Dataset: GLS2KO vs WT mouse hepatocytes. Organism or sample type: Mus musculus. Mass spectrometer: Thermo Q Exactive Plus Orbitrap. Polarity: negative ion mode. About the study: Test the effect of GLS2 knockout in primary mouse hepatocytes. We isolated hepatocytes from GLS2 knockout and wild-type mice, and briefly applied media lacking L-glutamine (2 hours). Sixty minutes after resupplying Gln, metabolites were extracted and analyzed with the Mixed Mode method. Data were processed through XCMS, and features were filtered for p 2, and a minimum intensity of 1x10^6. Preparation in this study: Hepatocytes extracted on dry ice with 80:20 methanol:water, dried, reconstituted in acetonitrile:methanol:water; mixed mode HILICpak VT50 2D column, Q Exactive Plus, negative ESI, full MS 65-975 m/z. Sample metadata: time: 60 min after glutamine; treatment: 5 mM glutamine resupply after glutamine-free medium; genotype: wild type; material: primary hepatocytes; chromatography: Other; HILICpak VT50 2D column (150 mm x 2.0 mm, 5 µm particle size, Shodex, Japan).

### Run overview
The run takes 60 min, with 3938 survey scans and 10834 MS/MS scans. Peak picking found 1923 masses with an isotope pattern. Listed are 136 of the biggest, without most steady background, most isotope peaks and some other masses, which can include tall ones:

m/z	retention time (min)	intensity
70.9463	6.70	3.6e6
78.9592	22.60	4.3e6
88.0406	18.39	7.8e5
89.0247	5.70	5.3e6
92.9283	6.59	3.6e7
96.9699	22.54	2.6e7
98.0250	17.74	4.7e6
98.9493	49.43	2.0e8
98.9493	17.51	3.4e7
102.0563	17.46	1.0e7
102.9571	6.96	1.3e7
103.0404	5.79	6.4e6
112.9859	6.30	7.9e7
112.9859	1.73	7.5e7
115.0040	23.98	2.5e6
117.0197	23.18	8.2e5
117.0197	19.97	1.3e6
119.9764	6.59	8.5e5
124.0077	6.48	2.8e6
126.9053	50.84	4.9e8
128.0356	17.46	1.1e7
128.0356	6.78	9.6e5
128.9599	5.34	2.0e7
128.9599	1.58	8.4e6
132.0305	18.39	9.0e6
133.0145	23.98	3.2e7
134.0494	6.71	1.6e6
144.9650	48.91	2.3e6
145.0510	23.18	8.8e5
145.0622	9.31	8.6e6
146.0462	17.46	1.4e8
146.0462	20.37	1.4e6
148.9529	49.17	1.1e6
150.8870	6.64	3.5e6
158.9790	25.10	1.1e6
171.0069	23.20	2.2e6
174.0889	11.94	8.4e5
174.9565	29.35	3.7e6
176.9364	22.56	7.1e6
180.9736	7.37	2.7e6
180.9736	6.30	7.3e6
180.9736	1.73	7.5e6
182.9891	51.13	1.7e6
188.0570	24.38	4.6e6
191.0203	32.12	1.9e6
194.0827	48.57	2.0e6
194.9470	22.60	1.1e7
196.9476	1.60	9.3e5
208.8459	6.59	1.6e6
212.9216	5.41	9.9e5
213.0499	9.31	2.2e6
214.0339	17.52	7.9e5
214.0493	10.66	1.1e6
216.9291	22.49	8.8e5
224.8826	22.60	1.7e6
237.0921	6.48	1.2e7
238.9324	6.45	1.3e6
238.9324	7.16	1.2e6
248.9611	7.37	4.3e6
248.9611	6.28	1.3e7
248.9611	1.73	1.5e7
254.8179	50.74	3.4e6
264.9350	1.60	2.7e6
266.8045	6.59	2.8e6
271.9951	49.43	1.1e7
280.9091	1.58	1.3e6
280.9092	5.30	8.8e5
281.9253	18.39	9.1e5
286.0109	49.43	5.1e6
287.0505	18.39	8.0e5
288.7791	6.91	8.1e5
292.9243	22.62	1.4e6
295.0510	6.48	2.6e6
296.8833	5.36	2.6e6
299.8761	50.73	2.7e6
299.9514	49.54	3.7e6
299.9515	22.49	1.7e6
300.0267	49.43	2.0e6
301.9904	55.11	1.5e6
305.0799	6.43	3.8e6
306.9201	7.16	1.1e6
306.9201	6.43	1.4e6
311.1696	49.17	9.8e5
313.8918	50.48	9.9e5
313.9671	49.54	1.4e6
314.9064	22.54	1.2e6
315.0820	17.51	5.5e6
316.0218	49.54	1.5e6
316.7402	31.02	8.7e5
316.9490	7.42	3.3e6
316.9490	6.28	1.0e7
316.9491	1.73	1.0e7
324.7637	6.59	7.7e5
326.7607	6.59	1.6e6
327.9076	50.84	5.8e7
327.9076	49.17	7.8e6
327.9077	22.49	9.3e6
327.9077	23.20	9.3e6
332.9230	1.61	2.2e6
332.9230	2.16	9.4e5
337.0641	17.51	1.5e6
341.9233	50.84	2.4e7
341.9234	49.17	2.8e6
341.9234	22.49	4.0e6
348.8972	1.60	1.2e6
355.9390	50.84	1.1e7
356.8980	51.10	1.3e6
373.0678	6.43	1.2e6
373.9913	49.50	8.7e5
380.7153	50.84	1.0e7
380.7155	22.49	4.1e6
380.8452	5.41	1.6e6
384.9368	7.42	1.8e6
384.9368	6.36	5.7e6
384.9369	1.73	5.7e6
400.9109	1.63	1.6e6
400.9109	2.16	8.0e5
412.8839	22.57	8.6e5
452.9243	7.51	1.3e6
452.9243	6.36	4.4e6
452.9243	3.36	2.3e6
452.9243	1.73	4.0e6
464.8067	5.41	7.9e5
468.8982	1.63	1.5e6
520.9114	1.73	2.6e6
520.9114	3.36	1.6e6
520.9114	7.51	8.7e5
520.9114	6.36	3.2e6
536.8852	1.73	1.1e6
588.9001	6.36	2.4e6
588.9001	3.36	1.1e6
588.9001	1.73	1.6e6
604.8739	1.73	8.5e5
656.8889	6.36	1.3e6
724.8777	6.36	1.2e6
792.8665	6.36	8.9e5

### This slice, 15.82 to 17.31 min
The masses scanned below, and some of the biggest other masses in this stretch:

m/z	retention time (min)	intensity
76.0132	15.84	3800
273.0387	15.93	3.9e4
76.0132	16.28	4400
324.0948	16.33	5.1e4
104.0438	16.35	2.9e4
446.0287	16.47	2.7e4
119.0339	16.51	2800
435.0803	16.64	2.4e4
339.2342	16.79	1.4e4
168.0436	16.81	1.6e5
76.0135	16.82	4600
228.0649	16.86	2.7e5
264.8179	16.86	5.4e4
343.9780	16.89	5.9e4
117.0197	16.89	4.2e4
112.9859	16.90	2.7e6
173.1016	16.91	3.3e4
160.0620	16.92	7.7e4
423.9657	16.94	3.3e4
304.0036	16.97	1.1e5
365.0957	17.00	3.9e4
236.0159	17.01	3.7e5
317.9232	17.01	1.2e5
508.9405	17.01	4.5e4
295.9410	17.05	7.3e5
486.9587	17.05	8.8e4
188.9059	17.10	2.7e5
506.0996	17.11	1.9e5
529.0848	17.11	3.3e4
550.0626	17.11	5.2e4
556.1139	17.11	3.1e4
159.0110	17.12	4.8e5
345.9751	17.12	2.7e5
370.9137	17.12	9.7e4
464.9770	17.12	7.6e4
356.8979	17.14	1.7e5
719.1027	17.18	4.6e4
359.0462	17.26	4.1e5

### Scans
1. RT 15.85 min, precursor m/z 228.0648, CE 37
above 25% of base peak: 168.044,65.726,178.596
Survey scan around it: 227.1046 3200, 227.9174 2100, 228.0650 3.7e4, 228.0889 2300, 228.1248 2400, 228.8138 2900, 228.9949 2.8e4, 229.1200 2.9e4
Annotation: Ion formula probably C6H15NO6P-. This scan alone may not settle the call.
Annotated peaks: 168.044 C4H11NO4P- (loss of C2H4O2)

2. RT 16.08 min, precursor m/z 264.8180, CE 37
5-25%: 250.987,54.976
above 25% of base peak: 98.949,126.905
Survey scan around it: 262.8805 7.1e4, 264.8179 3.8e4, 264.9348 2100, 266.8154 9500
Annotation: Reads as inorganic or metal-containing ion.

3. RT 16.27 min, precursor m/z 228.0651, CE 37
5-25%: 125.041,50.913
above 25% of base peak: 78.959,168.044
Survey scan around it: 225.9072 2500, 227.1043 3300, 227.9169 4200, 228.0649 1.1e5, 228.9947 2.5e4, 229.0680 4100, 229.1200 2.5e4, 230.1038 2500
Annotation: The ion is C6H15NO6P-.
Annotated peaks: 78.959 O3P-; 168.044 C4H11NO4P- (loss of C2H4O2)

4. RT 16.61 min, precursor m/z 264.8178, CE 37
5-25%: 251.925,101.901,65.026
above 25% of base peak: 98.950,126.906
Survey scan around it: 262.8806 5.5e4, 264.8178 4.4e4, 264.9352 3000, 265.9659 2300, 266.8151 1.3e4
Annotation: Reads as inorganic or metal-containing ion.

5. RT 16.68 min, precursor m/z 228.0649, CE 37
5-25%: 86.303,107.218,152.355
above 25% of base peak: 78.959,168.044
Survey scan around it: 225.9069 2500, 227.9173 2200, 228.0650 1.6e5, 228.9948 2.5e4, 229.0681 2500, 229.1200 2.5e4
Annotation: [M+HCOO]- of C5H14NO4P, probably Phosphocholine, C[N+](C)(C)CCOP(=O)([O-])O.
Annotated peaks: 78.959 O3P- metaphosphate; 168.044 C4H11NO4P- from *[N+](C)(C)CCOP(=O)([O-])O
Chance of each structure: Phosphocholine, C[N+](C)(C)CCOP(=O)([O-])O as [M+HCOO]-: 0.88; Demanyl phosphate, CN(C)CCOP(=O)(O)O as [M+CH3COO]-: 0.03; other: 0.09

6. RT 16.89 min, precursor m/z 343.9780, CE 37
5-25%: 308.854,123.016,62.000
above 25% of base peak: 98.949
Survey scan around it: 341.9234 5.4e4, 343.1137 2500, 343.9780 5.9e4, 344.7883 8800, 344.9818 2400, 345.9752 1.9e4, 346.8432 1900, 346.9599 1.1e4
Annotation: Reads as inorganic or metal-containing ion.

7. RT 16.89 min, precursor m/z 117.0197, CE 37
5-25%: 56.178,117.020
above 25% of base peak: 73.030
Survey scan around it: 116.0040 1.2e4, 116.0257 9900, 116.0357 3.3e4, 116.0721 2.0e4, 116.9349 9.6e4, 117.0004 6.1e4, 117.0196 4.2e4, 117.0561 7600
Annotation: The ion is C4H5O4-. This scan alone may not settle the call. The spectrum may be mixed.
Annotated peaks: 73.030 C3H5O2- (loss of CO2); 117.020 precursor

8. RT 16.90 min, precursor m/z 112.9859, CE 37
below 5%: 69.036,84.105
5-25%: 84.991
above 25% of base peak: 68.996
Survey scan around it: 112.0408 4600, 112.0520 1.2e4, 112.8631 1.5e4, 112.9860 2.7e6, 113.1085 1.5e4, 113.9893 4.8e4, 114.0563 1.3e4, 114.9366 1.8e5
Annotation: Tentatively Trifluoroacetic acid, O=C(O)C(F)(F)F or a related isomer (C2HF3O2, [M-H]-). Likely class: Carboxylic acids and derivatives.
Annotated peaks: 68.996 CF3- (loss of CO2); 84.991 CF3O- (loss of CO)
Chance of each structure for C2HF3O2 [M-H]-: Trifluoroacetic acid, O=C(O)C(F)(F)F: 0.48; other: 0.52

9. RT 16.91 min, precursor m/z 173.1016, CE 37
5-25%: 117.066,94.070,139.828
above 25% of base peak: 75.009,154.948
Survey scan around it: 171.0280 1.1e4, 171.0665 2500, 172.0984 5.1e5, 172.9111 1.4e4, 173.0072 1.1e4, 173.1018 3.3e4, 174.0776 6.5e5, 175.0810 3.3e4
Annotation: Ion formula probably C8H14NO3-. What was isolated is the M+1 isotope of that ion.

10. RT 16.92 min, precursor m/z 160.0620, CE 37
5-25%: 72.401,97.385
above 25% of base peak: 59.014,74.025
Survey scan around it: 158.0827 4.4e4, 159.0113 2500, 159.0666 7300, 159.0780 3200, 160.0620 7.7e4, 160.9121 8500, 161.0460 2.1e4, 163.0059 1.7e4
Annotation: The ion is C6H10NO4-.
Annotated peaks: 59.014 C2H3O2-; 74.025 C2H4NO2- (loss of C4H6O2)

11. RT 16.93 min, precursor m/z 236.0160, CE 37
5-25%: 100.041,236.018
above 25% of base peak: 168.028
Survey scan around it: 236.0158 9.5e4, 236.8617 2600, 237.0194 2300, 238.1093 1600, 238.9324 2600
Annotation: Likely salt cluster ion: C6H8NO6Na2-.

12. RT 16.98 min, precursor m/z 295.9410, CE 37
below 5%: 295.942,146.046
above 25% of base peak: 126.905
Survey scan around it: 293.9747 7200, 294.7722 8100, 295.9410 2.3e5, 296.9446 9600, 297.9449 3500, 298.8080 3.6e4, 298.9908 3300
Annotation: Reads as inorganic or metal-containing ion.

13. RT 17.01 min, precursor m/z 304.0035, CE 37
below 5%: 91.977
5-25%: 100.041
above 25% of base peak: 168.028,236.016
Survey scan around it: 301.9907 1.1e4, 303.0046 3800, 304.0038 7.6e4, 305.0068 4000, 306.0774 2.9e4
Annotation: Likely salt cluster ion: C7H9NO8Na3-.

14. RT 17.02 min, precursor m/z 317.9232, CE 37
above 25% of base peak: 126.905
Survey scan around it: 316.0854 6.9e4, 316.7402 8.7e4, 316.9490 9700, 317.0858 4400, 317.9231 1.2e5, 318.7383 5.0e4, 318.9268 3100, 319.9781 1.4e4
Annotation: Reads as inorganic or metal-containing ion.

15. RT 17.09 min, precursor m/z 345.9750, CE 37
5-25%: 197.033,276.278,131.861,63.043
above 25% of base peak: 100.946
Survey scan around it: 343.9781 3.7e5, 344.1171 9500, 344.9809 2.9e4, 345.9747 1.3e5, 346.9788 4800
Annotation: Reads as inorganic or metal-containing ion.

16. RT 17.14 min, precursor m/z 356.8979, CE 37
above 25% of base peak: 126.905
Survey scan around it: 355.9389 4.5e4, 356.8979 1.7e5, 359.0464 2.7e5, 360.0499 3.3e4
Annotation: Reads as inorganic or metal-containing ion.

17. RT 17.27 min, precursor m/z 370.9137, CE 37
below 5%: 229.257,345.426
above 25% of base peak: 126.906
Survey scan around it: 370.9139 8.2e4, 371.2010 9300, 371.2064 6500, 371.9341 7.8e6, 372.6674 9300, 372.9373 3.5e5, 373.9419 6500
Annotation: Reads as inorganic or metal-containing ion.

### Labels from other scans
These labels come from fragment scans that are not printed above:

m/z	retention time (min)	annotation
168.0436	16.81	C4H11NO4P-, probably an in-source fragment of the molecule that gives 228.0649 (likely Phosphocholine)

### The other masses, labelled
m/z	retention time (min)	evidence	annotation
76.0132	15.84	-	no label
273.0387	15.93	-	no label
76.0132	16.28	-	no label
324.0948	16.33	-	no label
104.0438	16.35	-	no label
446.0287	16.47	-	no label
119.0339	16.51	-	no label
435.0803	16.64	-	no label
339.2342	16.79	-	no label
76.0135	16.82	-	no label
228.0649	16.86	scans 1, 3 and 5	likely Phosphocholine, C5H14NO4P [M+HCOO]-
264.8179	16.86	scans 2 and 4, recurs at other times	probably an inorganic or metal-containing ion (perhaps background, or a peak's tail)
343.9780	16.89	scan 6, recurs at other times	probably an inorganic or metal-containing ion (perhaps background, or a peak's tail)
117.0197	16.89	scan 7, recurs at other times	probably C4H5O4- (the spectrum may be mixed) (perhaps background, or a peak's tail)
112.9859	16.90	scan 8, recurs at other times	tentatively Trifluoroacetic acid or an isomer, C2HF3O2 [M-H]-, usually a lab contaminant (perhaps background, or a peak's tail)
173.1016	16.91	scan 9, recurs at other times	perhaps an isotope peak of C8H14NO3- (perhaps background, or a peak's tail)
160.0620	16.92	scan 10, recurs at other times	C6H10NO4- (perhaps background, or a peak's tail)
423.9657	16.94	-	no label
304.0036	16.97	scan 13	probably a salt cluster ion
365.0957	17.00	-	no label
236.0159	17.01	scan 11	probably a salt cluster ion
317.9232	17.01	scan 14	probably an inorganic or metal-containing ion
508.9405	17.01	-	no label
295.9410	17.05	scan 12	probably an inorganic or metal-containing ion
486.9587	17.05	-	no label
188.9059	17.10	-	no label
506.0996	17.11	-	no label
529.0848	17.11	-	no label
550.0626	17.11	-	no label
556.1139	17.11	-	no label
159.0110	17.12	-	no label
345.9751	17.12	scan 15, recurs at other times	probably an inorganic or metal-containing ion (perhaps background, or a peak's tail)
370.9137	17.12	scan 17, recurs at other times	probably an inorganic or metal-containing ion (perhaps background, or a peak's tail)
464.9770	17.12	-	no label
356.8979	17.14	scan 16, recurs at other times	probably an inorganic or metal-containing ion (perhaps background, or a peak's tail)
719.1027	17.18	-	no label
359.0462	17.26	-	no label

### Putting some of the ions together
- At 16.86 min, 2 masses probably come from one molecule, likely Phosphocholine (C5H14NO4P): 228.0649 [M+HCOO]- and 168.0436 fragment.